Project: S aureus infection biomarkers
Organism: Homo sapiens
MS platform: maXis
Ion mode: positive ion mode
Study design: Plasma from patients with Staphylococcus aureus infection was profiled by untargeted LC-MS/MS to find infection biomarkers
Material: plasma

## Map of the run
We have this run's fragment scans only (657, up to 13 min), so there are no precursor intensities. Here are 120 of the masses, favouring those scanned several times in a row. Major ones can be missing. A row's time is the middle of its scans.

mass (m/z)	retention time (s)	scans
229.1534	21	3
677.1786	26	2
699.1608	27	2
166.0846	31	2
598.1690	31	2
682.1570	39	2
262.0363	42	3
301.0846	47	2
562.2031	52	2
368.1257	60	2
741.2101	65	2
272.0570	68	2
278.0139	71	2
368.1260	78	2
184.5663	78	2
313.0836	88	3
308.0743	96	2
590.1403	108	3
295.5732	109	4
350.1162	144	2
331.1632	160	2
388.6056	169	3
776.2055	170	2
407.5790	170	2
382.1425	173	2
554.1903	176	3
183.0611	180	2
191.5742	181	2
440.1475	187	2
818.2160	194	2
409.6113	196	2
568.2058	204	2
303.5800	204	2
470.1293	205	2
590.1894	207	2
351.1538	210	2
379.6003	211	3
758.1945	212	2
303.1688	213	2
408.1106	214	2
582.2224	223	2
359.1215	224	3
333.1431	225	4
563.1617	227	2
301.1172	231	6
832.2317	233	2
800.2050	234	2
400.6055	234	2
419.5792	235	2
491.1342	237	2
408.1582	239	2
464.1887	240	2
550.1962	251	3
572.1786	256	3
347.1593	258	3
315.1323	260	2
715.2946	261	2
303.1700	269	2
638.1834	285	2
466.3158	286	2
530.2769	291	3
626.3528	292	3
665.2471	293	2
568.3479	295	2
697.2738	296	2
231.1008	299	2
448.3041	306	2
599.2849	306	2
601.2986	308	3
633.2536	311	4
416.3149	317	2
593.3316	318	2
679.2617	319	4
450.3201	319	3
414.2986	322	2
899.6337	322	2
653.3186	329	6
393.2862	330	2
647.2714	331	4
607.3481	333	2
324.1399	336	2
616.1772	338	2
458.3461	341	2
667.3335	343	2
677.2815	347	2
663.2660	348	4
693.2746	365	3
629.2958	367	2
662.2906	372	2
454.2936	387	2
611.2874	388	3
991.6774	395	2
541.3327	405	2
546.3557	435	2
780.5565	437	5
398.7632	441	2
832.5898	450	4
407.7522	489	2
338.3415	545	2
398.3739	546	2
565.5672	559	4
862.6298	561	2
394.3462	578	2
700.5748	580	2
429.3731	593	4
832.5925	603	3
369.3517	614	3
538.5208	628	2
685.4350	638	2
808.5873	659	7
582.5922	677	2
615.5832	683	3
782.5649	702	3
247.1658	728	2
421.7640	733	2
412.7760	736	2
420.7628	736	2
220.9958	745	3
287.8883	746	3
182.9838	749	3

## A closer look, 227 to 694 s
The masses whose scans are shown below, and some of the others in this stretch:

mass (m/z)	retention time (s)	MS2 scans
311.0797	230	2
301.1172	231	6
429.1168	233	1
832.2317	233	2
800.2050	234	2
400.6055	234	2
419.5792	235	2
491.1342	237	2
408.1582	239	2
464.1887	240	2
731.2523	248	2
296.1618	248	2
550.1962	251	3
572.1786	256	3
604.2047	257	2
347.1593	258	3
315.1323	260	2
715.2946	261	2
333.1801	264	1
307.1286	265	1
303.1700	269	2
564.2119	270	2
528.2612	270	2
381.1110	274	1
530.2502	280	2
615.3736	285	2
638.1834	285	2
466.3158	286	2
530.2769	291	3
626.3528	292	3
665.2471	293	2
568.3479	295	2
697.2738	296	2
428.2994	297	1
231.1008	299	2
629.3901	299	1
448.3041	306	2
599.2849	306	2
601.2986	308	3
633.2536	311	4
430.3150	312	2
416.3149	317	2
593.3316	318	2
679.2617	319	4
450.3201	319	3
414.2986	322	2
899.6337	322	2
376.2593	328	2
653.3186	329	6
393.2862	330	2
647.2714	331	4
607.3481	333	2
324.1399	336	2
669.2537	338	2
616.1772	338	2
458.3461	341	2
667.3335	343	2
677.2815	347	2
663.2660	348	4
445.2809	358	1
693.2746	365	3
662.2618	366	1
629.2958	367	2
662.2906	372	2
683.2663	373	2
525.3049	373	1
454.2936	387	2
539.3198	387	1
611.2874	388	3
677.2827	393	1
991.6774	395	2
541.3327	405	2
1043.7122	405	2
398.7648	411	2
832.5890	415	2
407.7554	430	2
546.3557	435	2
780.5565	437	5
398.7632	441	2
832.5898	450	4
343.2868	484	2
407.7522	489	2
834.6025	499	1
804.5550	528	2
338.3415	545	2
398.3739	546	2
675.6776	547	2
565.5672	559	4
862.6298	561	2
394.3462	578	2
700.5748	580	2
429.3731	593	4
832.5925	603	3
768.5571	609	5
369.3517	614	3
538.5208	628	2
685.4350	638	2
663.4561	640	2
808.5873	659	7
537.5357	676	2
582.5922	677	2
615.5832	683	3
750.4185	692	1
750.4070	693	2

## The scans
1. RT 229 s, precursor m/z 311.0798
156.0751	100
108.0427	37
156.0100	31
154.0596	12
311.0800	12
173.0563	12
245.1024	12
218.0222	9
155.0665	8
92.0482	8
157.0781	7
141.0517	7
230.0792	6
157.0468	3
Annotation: Ion formula C12H15N4O4S+; adduct and structure open.
Peak formulas, by exact mass:
- 92.0482 C6H6N+
- 108.0427 C6H6NO+
- 154.0596 C6H8N3O2+
- 156.0100 C6H6NO2S+
- 156.0751 C6H10N3O2+
- 173.0563 C6H9N2O4+
- 218.0222 C6H8N3O4S+ loss of C6H7N
- 245.1024 C12H13N4O2+ loss of H2O2S
- 311.0800 C12H15N4O4S+ precursor

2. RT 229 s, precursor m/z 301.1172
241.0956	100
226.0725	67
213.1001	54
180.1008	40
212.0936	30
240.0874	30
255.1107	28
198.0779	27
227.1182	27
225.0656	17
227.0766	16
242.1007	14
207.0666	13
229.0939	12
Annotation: Ion formula C16H17N2O4+; adduct and structure open.
Peak formulas, by exact mass:
- 180.1008 C10H14NO2+
- 213.1001 C13H13N2O+ loss of C3H4O3
- 225.0656 C13H9N2O2+ loss of C3H8O2
- 227.1182 C14H15N2O+ loss of C2H2O3
- 229.0939 C13H13N2O2+ loss of C3H4O2
- 241.0956 C14H13N2O2+ loss of C2H4O2
- 255.1107 C15H15N2O2+ loss of CH2O2

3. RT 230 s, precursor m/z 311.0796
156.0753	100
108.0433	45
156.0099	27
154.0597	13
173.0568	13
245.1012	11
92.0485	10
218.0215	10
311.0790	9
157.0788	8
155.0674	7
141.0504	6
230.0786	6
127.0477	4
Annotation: Ion formula C12H15N4O4S+; adduct and structure open.
Peak formulas, by exact mass:
- 92.0485 C6H6N+
- 108.0433 C6H6NO+
- 127.0477 C5H7N2O2+
- 154.0597 C6H8N3O2+
- 156.0099 C6H6NO2S+
- 156.0753 C6H10N3O2+
- 218.0215 C6H8N3O4S+ loss of C6H7N
- 245.1012 C12H13N4O2+ loss of H2O2S
- 311.0790 C12H15N4O4S+ precursor

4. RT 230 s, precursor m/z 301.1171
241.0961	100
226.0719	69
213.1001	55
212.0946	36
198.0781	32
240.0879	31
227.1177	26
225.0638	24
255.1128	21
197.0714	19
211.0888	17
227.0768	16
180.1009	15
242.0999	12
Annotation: Ion formula C16H17N2O4+; adduct and structure open.
Peak formulas, by exact mass:
- 180.1009 C10H14NO2+
- 197.0714 C12H9N2O+
- 213.1001 C13H13N2O+ loss of C3H4O3
- 225.0638 C13H9N2O2+ loss of C3H8O2
- 227.1177 C14H15N2O+ loss of C2H2O3
- 241.0961 C14H13N2O2+ loss of C2H4O2
- 255.1128 C15H15N2O2+ loss of CH2O2

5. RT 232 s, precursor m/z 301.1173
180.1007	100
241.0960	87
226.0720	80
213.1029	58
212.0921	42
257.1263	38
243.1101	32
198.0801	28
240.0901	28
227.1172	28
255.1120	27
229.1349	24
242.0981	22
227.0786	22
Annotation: Ion formula C16H17N2O4+; adduct and structure open. A better scan would help confirm this.
Peak formulas, by exact mass:
- 180.1007 C10H14NO2+
- 212.0921 C10H14NO4+ loss of C6H3N
- 213.1029 C13H13N2O+ loss of C3H4O3
- 227.0786 C13H11N2O2+ loss of C3H6O2
- 227.1172 C14H15N2O+ loss of C2H2O3
- 241.0960 C14H13N2O2+ loss of C2H4O2
- 243.1101 C14H15N2O2+ loss of C2H2O2
- 255.1120 C15H15N2O2+ loss of CH2O2
- 257.1263 C15H17N2O2+ loss of CO2

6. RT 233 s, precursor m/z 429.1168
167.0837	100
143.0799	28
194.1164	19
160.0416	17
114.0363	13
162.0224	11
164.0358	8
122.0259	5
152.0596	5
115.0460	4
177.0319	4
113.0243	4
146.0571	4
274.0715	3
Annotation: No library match. No confident formula.

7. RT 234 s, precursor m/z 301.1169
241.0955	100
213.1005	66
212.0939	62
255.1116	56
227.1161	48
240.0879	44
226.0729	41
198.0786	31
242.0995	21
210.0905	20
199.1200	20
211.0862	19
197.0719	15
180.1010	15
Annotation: Ion C16H17N2O4+, likely [M+H]+ of C16H16N2O4; structure open.
Peak formulas, by exact mass:
- 180.1010 C10H14NO2+
- 197.0719 C12H9N2O+
- 199.1200 C13H15N2+
- 210.0905 C14H12NO+ loss of C2H5NO3
- 211.0862 C13H11N2O+ loss of C3H6O3
- 213.1005 C13H13N2O+ loss of C3H4O3
- 227.1161 C14H15N2O+ loss of C2H2O3
- 241.0955 C14H13N2O2+ loss of C2H4O2
- 255.1116 C15H15N2O2+ loss of CH2O2

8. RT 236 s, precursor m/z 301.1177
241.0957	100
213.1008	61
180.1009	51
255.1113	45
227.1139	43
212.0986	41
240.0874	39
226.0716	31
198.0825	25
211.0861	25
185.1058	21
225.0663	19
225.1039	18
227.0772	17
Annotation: Ion C16H17N2O4+, likely [M+H]+ of C16H16N2O4; structure open.
Peak formulas, by exact mass:
- 180.1009 C10H14NO2+
- 185.1058 C12H13N2+
- 211.0861 C13H11N2O+ loss of C3H6O3
- 213.1008 C13H13N2O+ loss of C3H4O3
- 225.0663 C13H9N2O2+ loss of C3H8O2
- 241.0957 C14H13N2O2+ loss of C2H4O2
- 255.1113 C15H15N2O2+ loss of CH2O2

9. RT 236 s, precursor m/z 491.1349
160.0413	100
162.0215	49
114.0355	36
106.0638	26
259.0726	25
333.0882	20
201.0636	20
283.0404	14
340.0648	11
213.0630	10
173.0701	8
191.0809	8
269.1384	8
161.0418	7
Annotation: Best ion formula, uncertain: C20H23N6O7S+.
Peak formulas, by exact mass:
- 106.0638 C7H8N+
- 114.0355 C5H8NS+
- 160.0413 C6H10NO2S+
- 162.0215 C5H8NO3S+
- 173.0701 C10H9N2O+
- 191.0809 C10H11N2O2+
Chance of each structure for C20H22N6O7S [M+H]+:
- CC1(C)SC2C(NC(=O)C(NC(=O)NN3CC(=O)NC3=O)c3ccccc3)C(=O)N2C1C(=O)O 48%
- none of these 52%

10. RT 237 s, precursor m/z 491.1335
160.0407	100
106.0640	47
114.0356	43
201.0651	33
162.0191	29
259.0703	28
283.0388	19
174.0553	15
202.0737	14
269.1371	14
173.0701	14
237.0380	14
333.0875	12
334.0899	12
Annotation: Best ion formula, uncertain: C20H23N6O7S+.
Peak formulas, by exact mass:
- 106.0640 C7H8N+
- 114.0356 C5H8NS+
- 160.0407 C6H10NO2S+
- 173.0701 C10H9N2O+
- 202.0737 C6H12N5OS+
Chance of each structure for C20H22N6O7S [M+H]+:
- CC1(C)SC2C(NC(=O)C(NC(=O)NN3CC(=O)NC3=O)c3ccccc3)C(=O)N2C1C(=O)O 48%
- none of these 52%

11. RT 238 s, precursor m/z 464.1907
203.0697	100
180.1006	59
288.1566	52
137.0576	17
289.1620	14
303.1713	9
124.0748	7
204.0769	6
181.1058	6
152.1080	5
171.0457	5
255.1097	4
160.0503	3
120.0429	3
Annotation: Ion C23H30NO9+, likely [M+H]+ of C23H29NO9; structure open. Likely class: Organooxygen compounds.
Peak formulas, by exact mass:
- 124.0748 C7H10NO+
- 137.0576 C8H9O2+
- 180.1006 C10H14NO2+
- 203.0697 C12H11O3+
- 288.1566 C17H22NO3+
- 303.1713 C22H23O+
Chance of each structure for C23H29NO9 [M+H]+:
- COc1cc(C=CC=CC(=O)N2CCCCC2)ccc1OC1OC(C(=O)O)C(O)C(O)C1O (in silico) 22%
- none of these 78%

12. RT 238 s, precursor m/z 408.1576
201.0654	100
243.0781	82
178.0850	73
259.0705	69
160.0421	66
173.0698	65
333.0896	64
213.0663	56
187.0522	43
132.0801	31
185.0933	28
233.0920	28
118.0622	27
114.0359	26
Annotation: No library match. Tentative formulas, best first: C20H27NO6P+ 0.22; C19H26N3O5S+ 0.14.

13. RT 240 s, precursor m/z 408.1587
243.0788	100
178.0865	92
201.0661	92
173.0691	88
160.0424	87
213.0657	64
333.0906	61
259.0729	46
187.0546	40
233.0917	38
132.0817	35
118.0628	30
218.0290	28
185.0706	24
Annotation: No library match. Tentative formulas, best first: C19H26N3O5S+ 0.25.

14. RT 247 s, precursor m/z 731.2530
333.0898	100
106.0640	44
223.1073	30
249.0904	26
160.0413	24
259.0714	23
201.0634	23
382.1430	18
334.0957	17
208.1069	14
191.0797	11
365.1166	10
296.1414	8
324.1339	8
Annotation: Ion C33H43N6O9S2+, likely [M+H]+ of C33H42N6O9S2; structure open. Likely class: Carboxylic acids and derivatives.
Peak formulas, by exact mass:
- 106.0640 C7H8N+
- 160.0413 C6H10NO2S+
- 191.0797 C10H11N2O2+
- 208.1069 C10H14N3O2+
Chance of each structure for C33H42N6O9S2 [M+H]+:
- COC(=O)C(NC(=O)C(NC(=O)C(NC(=O)C(N)c1ccccc1)C1NC(C(=O)O)C(C)(C)S1)c1ccccc1)C1NC(C(=O)O)C(C)(C)S1 (in silico) 15%
- none of these 85%

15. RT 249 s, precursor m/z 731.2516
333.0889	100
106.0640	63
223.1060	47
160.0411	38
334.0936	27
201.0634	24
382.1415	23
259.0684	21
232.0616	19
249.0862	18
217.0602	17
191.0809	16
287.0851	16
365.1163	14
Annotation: Ion C33H43N6O9S2+, likely [M+H]+ of C33H42N6O9S2; structure open.
Peak formulas, by exact mass:
- 106.0640 C7H8N+
- 160.0411 C6H10NO2S+
- 191.0809 C10H11N2O2+
- 223.1060 C11H15N2O3+
Chance of each structure for C33H42N6O9S2 [M+H]+:
- COC(=O)C(NC(=O)C(NC(=O)C(NC(=O)C(N)c1ccccc1)C1NC(C(=O)O)C(C)(C)S1)c1ccccc1)C1NC(C(=O)O)C(C)(C)S1 (in silico) 15%
- none of these 85%

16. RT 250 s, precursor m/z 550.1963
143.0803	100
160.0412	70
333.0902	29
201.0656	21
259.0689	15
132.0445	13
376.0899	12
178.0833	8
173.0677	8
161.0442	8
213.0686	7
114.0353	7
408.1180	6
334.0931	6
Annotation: [M+H]+ of C24H31N5O8S; a weak lead is CCN1CCN(C(=O)NC(C(=O)NC(C(=O)OC)C2NC(C(=O)O)C(C)(C)S2)c2ccccc2)C(=O)C1=O or something close to it.
Peak formulas, by exact mass:
- 114.0353 C5H8NS+
- 132.0445 C8H6NO+
- 143.0803 C6H11N2O2+
- 160.0412 C6H10NO2S+

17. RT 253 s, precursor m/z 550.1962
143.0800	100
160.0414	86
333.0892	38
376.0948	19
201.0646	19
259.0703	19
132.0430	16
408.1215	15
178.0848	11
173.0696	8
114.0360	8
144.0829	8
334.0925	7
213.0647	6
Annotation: [M+H]+ of C24H31N5O8S; a weak lead is CCN1CCN(C(=O)NC(C(=O)NC(C(=O)OC)C2NC(C(=O)O)C(C)(C)S2)c2ccccc2)C(=O)C1=O or something close to it.
Peak formulas, by exact mass:
- 114.0360 C5H8NS+
- 132.0430 C8H6NO+
- 143.0800 C6H11N2O2+
- 160.0414 C6H10NO2S+
- 173.0696 C10H9N2O+
- 178.0848 C10H12NO2+

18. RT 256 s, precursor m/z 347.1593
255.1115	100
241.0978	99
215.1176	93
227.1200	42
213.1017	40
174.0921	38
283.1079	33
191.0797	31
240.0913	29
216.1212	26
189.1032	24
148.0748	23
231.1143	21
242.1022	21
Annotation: Best ion formula, uncertain: C18H23N2O5+. A better scan would help confirm this.
Peak formulas, by exact mass:
- 148.0748 C9H10NO+
- 174.0921 C11H12NO+
- 189.1032 C11H13N2O+
- 191.0797 C10H11N2O2+
- 213.1017 C13H13N2O+
- 215.1176 C13H15N2O+
- 241.0978 C14H13N2O2+
- 255.1115 C15H15N2O2+ loss of C3H8O3
- 283.1079 C16H15N2O3+

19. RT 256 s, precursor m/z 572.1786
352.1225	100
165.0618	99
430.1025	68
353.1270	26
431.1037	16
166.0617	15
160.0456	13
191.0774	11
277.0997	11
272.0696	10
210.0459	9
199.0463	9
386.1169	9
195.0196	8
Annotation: Comes out with scan 16, and together they fit one molecule, C24H31N5O8S, as [M+H]+ there and [M+Na]+ here. [M+Na]+ of C24H31N5O8S; a weak lead is CCN1CCN(C(=O)NC(C(=O)NC(C(=O)OC)C2NC(C(=O)O)C(C)(C)S2)c2ccccc2)C(=O)C1=O or something close to it.

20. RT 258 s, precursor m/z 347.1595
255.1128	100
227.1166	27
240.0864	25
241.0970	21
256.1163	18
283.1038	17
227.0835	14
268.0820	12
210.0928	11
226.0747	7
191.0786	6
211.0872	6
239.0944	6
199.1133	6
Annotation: Best ion formula, uncertain: C18H23N2O5+.
Peak formulas, by exact mass:
- 191.0786 C10H11N2O2+
- 211.0872 C13H11N2O+
- 227.1166 C14H15N2O+
- 240.0864 C11H14NO5+
- 241.0970 C14H13N2O2+
- 255.1128 C15H15N2O2+ loss of C3H8O3
- 283.1038 C16H15N2O3+

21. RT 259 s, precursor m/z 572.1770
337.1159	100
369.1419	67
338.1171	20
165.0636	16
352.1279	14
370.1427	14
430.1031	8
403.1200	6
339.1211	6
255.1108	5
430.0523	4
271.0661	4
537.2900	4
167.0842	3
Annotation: Comes out with scan 16, and together they fit one molecule, C24H31N5O8S, as [M+H]+ there and [M+Na]+ here. So this ion is probably C24H31N5NaO8S+.

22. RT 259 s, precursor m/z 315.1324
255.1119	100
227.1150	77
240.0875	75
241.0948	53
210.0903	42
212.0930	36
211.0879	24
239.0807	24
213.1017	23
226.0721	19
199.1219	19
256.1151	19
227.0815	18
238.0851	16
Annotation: Ion C17H19N2O4+, likely [M+H]+ of C17H18N2O4; structure open.
Peak formulas, by exact mass:
- 199.1219 C13H15N2+
- 210.0903 C14H12NO+
- 213.1017 C13H13N2O+
- 227.0815 C13H11N2O2+ loss of C4H8O2
- 227.1150 C14H15N2O+ loss of C3H4O3
- 238.0851 C15H12NO2+ loss of C2H7NO2
- 239.0807 C14H11N2O2+ loss of C3H8O2
- 241.0948 C14H13N2O2+ loss of C3H6O2
- 255.1119 C15H15N2O2+ loss of C2H4O2

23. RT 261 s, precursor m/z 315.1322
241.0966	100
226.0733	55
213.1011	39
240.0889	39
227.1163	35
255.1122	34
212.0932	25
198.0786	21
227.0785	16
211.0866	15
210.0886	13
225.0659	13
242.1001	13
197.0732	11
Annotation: Ion C17H19N2O4+, likely [M+H]+ of C17H18N2O4; structure open.
Peak formulas, by exact mass:
- 210.0886 C14H12NO+
- 211.0866 C13H11N2O+
- 213.1011 C13H13N2O+
- 225.0659 C13H9N2O2+ loss of C4H10O2
- 227.1163 C14H15N2O+ loss of C3H4O3
- 241.0966 C14H13N2O2+ loss of C3H6O2
- 255.1122 C15H15N2O2+ loss of C2H4O2

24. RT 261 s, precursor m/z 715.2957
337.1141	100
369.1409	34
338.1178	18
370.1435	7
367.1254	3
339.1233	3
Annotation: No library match. Tentative formulas, best first: C37H47O14+ 0.16.

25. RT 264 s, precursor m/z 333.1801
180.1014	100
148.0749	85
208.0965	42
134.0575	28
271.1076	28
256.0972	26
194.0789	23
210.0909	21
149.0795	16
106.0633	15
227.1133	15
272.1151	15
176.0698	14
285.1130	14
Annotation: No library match. Tentative formulas, best first: C18H25N2O4+ 0.23.

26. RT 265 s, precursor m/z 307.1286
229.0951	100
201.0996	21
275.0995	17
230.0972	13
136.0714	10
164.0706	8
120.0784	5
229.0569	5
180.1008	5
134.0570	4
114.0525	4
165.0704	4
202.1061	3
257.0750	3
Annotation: Ion formula C15H19N2O5+; adduct and structure open.
Peak formulas, by exact mass:
- 120.0784 C8H10N+
- 164.0706 C9H10NO2+
- 180.1008 C10H14NO2+
- 201.0996 C12H13N2O+
- 229.0569 C12H9N2O3+
- 229.0951 C13H13N2O2+ loss of C2H6O3
- 275.0995 C14H15N2O4+ loss of CH4O

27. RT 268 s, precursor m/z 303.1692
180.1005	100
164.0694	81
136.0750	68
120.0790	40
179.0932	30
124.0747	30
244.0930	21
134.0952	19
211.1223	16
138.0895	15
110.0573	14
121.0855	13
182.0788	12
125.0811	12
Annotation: Level 4: C17H23N2O3+.
Peak formulas, by exact mass:
- 120.0790 C8H10N+
- 121.0855 C5H13O3+
- 124.0747 C7H10NO+
- 134.0952 C9H12N+
- 136.0750 C8H10NO+
- 138.0895 C8H12NO+
- 164.0694 C9H10NO2+
- 180.1005 C10H14NO2+
- 182.0788 C9H12NO3+
- 211.1223 C14H15N2+ loss of C3H8O3
- 244.0930 C14H14NO3+ loss of C3H9N

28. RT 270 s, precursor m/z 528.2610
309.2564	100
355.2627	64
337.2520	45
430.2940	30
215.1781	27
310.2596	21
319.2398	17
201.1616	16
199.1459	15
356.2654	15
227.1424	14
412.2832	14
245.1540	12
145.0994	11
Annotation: Ion C26H42NO8S+, likely [M+H]+ of C26H41NO8S; structure open. Likely class: Steroids and steroid derivatives.
Peak formulas, by exact mass:
- 145.0994 C11H13+
- 199.1459 C15H19+
- 201.1616 C15H21+
- 215.1781 C16H23+
- 412.2832 C23H42NO3S+
- 430.2940 C26H40NO4+ loss of H2O4S
Chance of each structure for C26H41NO8S [M+H]+:
- CC(CCC(=O)NCC(=O)O)C1CCC2C3CCC4CC(OS(=O)(=O)O)CCC4(C)C3CC(=O)C12C (in silico) 21%
- none of these 79%

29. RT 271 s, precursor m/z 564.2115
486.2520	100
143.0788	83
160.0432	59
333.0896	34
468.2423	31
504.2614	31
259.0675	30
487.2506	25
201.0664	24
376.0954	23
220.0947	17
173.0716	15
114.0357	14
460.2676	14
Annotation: Best ion formula, uncertain: C25H34N5O8S+.
Peak formulas, by exact mass:
- 114.0357 C5H8NS+
- 160.0432 C6H10NO2S+
- 220.0947 C12H14NO3+
- 333.0896 C16H17N2O4S+

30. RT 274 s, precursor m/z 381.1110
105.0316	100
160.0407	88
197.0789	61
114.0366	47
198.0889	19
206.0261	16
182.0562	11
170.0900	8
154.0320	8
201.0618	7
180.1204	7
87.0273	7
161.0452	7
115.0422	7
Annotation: Ion C17H21N2O6S+, likely [M+H]+ of C17H20N2O6S; structure open.
Peak formulas, by exact mass:
- 87.0273 C4H7S+
- 105.0316 C7H5O+
- 114.0366 C5H8NS+
- 160.0407 C6H10NO2S+
- 197.0789 C10H13O4+
- 198.0889 C13H12NO+
- 206.0261 C10H8NO2S+
Chance of each structure for C17H20N2O6S [M+H]+:
- CC1(C)SC2C(NC(O)C(C(=O)O)c3ccccc3)C(=O)N2C1C(=O)O 10%
- none of these 90%

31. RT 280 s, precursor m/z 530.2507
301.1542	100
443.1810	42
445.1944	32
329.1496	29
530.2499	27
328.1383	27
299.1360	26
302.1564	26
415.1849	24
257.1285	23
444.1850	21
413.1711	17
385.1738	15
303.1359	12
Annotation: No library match. Tentative formulas, best first: C25H41NO9P+ 0.15.

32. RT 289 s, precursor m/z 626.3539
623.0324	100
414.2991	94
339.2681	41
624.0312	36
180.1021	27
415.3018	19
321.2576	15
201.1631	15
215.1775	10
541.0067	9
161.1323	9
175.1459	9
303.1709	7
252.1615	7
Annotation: Ion C32H52NO11+, likely [M+H]+ of C32H51NO11; structure open.
Peak formulas, by exact mass:
- 161.1323 C12H17+
- 175.1459 C13H19+
- 180.1021 C10H14NO2+
- 201.1631 C15H21+
- 215.1775 C16H23+
- 303.1709 C22H23O+
- 339.2681 C24H35O+
- 414.2991 C26H40NO3+
Chance of each structure for C32H51NO11 [M+H]+:
- Glycochenodeoxycholic acid 3-glucuronide, CC(CCC(=O)NCC(=O)O)C1CCC2C3C(O)CC4CC(OC5OC(C(=O)O)C(O)C(O)C5O)CCC4(C)C3CCC12C 23%
- CC(CCC(=O)NCC(=O)O)C1CCC2C3CCC4CC(OC5OC(C(=O)O)C(O)C(O)C5O)CCC4(C)C3CC(O)C12C (in silico) 13%
- none of these 64%

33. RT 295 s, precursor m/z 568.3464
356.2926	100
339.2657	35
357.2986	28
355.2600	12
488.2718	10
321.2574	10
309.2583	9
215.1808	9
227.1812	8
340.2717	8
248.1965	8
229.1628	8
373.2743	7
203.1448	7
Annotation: Ion C30H50NO9+, likely [M+H]+ of C30H49NO9; structure open.
Peak formulas, by exact mass:
- 309.2583 C23H33+
- 339.2657 C24H35O+
- 355.2600 C24H35O2+
- 356.2926 C24H38NO+
Chance of each structure for C30H49NO9 [M+H]+:
- CC(CCC(N)=O)C1CCC2C3CCC4CC(OC5OC(C(=O)O)C(O)C(O)C5O)CCC4(C)C3CC(O)C12C (in silico) 20%
- none of these 80%

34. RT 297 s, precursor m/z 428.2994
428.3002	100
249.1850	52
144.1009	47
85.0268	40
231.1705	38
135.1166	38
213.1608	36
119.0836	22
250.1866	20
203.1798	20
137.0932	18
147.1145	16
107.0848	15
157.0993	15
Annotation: Fragments are those of a acylcarnitine. Mass fits CAR 16:2;O2, C23H41NO6, as [M+H]+. Only the carbons, unsaturation and extra oxygens of the chain are known.
Peak formulas, by exact mass:
- 85.0268 C4H5O2+
- 107.0848 C8H11+
- 119.0836 C9H11+
- 135.1166 C10H15+
- 144.1009 C7H14NO2+
- 147.1145 C11H15+
- 157.0993 C12H13+
- 203.1798 C15H23+
- 213.1608 C16H21+
- 231.1705 C16H23O+
- 249.1850 C16H25O2+
- 428.3002 C23H42NO6+ precursor

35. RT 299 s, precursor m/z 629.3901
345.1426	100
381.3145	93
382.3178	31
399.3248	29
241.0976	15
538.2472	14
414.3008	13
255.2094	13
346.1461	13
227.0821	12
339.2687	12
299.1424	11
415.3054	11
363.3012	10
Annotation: Ion C33H57O11+, likely [M+H]+ of C33H56O11; structure open. Likely class: Steroids and steroid derivatives.
Peak formulas, by exact mass:
- 227.0821 C18H11+
- 241.0976 C19H13+
- 255.2094 C19H27+
- 299.1424 C22H19O+
- 339.2687 C24H35O+
- 345.1426 C23H21O3+
- 399.3248 C27H43O2+
- 415.3054 C23H43O6+

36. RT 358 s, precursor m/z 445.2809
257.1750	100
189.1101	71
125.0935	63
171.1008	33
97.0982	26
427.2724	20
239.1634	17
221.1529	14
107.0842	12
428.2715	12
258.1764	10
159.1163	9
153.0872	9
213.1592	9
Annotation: Ion C23H41O8+, likely [M+H]+ of C23H40O8; structure open.
Peak formulas, by exact mass:
- 107.0842 C8H11+
- 125.0935 C8H13O+
- 159.1163 C12H15+
- 171.1008 C9H15O3+
- 189.1101 C9H17O4+
- 221.1529 C14H21O2+
- 239.1634 C14H23O3+
- 257.1750 C14H25O4+
Chance of each structure for C23H40O8 [M+H]+:
- CC(C)(COC(=O)CCCCCCCC(=O)O)COC(=O)CCCCCCCC(=O)O (in silico) 14%
- O=C(O)CCCCCCCC(=O)OCCCCCOC(=O)CCCCCCCC(=O)O (in silico) 4%
- none of these 82%

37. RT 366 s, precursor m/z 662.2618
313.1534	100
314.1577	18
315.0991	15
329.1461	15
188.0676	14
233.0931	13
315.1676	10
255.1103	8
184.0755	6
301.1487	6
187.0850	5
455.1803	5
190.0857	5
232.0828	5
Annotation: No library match. Tentative formulas, best first: C29H44NO16+ 0.22; C36H40NO11+ 0.09.

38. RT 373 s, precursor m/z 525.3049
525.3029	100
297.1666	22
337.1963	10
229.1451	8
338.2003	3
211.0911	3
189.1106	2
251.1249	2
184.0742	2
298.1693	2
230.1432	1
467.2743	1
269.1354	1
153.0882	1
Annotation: Ion C26H46NaO9+, likely [M+Na]+ of C26H46O9; structure open. Another ion of the same compound would help confirm this.
Peak formulas, by exact mass:
- 189.1106 C9H17O4+
- 211.0911 C9H16NaO4+
- 525.3029 C26H46NaO9+ precursor

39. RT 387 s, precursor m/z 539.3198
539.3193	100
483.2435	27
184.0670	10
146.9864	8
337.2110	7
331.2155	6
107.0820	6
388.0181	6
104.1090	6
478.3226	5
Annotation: Ion formula C26H49N2NaO6P+; adduct and structure open. Another ion of the same compound would help confirm this.

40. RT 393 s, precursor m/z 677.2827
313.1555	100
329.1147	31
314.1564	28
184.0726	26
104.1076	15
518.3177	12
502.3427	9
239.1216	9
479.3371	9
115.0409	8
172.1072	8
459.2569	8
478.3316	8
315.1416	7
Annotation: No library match. No confident formula. Fragments with one fitting formula: 104.1076 C5H14NO+.

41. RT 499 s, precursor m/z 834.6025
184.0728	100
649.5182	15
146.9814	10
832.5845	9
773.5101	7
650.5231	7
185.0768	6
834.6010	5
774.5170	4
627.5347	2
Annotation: [M+H]+ of PC 40:6, C48H84NO8P.
Peak formulas, by exact mass:
- 146.9814 C4H4O4P+
- 834.6010 C48H85NO8P+ precursor

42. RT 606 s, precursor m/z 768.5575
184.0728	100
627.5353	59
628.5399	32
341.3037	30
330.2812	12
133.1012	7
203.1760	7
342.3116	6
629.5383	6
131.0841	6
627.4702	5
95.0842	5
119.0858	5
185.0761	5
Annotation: Best ion formula, uncertain: C43H79NO8P+. A better scan would help confirm this.
Peak formulas, by exact mass:
- 95.0842 C7H11+
- 119.0858 C9H11+
- 131.0841 C10H11+
- 133.1012 C10H13+
- 203.1760 C15H23+
- 341.3037 C21H41O3+
- 342.3116 C24H40N+
- 627.4702 C36H68O6P+
- 627.5353 C41H71O4+

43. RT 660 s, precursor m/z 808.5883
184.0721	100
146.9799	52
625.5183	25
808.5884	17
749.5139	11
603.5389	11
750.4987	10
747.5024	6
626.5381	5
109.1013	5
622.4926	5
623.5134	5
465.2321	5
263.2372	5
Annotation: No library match. No confident formula. Precursor loses C3H9N to 749.5139. Fragments with one fitting formula: 109.1013 C8H13+.

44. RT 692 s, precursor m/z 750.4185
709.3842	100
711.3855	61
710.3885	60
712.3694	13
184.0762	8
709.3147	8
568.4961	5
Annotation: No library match. Tentative formulas, best first: C41H61NNaO10+ 0.11.

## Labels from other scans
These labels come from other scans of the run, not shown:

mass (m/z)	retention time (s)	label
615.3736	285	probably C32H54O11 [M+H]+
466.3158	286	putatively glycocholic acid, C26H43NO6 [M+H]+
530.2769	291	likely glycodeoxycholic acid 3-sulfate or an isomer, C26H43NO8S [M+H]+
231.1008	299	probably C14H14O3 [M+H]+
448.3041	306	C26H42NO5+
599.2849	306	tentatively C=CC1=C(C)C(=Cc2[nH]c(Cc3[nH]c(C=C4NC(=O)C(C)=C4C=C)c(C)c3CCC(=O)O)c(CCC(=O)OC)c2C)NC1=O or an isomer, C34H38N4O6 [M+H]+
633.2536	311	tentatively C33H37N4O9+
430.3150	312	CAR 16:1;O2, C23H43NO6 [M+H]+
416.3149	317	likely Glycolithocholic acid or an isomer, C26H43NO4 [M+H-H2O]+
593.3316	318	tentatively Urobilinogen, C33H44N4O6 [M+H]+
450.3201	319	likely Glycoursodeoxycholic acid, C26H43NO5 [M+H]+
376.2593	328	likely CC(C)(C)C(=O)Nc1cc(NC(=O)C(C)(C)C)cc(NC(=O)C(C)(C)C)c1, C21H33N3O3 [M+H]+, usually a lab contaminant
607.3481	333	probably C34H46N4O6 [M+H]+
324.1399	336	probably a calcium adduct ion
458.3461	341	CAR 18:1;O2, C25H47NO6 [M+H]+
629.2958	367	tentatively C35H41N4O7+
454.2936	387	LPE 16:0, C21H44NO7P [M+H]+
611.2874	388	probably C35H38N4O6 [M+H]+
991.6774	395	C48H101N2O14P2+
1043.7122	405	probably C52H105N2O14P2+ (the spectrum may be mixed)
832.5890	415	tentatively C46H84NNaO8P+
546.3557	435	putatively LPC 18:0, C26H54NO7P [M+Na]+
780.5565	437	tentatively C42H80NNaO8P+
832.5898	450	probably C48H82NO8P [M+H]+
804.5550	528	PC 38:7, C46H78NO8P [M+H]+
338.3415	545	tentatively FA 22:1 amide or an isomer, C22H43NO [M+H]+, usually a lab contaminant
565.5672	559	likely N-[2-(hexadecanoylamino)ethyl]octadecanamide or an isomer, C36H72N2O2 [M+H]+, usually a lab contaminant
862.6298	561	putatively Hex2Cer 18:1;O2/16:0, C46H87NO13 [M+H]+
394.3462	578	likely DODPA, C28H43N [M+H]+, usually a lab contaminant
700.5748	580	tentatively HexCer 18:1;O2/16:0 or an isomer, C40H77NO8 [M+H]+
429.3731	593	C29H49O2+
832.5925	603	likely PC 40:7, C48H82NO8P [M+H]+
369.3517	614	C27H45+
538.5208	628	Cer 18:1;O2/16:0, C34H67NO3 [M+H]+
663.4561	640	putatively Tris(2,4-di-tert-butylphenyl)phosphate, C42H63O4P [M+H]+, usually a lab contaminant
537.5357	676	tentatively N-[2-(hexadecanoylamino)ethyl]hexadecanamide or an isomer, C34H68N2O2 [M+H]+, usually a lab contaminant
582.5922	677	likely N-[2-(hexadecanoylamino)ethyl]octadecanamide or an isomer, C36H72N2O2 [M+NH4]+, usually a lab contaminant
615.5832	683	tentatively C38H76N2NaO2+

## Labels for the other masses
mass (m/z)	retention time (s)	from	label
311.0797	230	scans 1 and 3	C12H15N4O4S+
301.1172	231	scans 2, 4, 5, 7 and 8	probably C16H16N2O4 [M+H]+
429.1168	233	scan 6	not assigned
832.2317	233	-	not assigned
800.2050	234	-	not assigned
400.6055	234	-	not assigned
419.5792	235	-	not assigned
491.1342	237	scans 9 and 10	tentatively C20H23N6O7S+
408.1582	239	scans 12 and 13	not assigned
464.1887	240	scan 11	probably C23H29NO9 [M+H]+
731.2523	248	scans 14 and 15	probably C33H42N6O9S2 [M+H]+
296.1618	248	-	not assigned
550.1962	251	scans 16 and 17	tentatively CCN1CCN(C(=O)NC(C(=O)NC(C(=O)OC)C2NC(C(=O)O)C(C)(C)S2)c2ccccc2)C(=O)C1=O or an isomer, C24H31N5O8S [M+H]+
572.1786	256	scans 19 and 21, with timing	probably [M+Na]+ of the molecule that gives 550.1962 (C24H31N5O8S)
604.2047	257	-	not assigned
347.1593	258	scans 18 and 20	tentatively C18H23N2O5+
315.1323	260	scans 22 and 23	probably C17H18N2O4 [M+H]+
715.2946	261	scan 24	not assigned
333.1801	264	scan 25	not assigned
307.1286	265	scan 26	C15H19N2O5+
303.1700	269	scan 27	C17H23N2O3+
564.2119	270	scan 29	tentatively C25H34N5O8S+
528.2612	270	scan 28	probably C26H41NO8S [M+H]+
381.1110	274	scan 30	probably C17H20N2O6S [M+H]+
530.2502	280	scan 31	not assigned
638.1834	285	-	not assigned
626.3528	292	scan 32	probably C32H51NO11 [M+H]+
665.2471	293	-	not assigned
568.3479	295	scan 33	probably C30H49NO9 [M+H]+
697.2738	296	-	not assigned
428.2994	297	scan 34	CAR 16:2;O2, C23H41NO6 [M+H]+
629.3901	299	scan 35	probably C33H56O11 [M+H]+
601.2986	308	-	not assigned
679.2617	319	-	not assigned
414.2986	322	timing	probably [M+H-2H2O]+ of the molecule that gives 450.3201 (likely Glycoursodeoxycholic acid)
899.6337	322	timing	probably [2M+H]+ of the molecule that gives 450.3201 (likely Glycoursodeoxycholic acid)
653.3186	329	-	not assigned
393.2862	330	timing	probably [M+NH4]+ of the molecule that gives 376.2593 (C21H33N3O3), usually a lab contaminant
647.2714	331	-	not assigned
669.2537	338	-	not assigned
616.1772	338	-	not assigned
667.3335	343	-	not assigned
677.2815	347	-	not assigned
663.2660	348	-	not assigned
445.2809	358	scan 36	probably C23H40O8 [M+H]+
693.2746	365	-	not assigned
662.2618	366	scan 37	not assigned
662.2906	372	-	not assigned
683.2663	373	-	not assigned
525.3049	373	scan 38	probably C26H46O9 [M+Na]+
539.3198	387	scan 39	probably C26H49N2NaO6P+
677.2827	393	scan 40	not assigned
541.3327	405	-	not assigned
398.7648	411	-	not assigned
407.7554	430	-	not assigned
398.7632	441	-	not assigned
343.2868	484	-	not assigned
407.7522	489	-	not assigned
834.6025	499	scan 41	PC 40:6, C48H84NO8P [M+H]+
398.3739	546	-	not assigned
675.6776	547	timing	probably [2M+H]+ of the molecule that gives 338.3415 (tentatively FA 22:1 amide or an isomer), usually a lab contaminant
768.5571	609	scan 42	tentatively C43H79NO8P+
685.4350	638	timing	probably [M+Na]+ of the molecule that gives 663.4561 (putatively Tris(2,4-di-tert-butylphenyl)phosphate), usually a lab contaminant
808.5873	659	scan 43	not assigned
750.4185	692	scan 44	not assigned
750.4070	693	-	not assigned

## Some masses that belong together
- At 251 s, 2 masses probably come from one molecule, tentatively CCN1CCN(C(=O)NC(C(=O)NC(C(=O)OC)C2NC(C(=O)O)C(C)(C)S2)c2ccccc2)C(=O)C1=O or an isomer (C24H31N5O8S): 550.1962 [M+H]+ and 572.1786 [M+Na]+.
- At 319 s, 3 masses probably come from one molecule, likely Glycoursodeoxycholic acid (C26H43NO5): 450.3201 [M+H]+, 414.2986 [M+H-2H2O]+ and 899.6337 [2M+H]+.
- At 328 s, 2 masses probably come from one molecule, likely CC(C)(C)C(=O)Nc1cc(NC(=O)C(C)(C)C)cc(NC(=O)C(C)(C)C)c1 (C21H33N3O3), usually a lab contaminant: 376.2593 [M+H]+ and 393.2862 [M+NH4]+.
- At 545 s, 2 masses probably come from one molecule, tentatively FA 22:1 amide or an isomer (C22H43NO), usually a lab contaminant: 338.3415 [M+H]+ and 675.6776 [2M+H]+.
- At 640 s, 2 masses probably come from one molecule, putatively Tris(2,4-di-tert-butylphenyl)phosphate (C42H63O4P), usually a lab contaminant: 663.4561 [M+H]+ and 685.4350 [M+Na]+.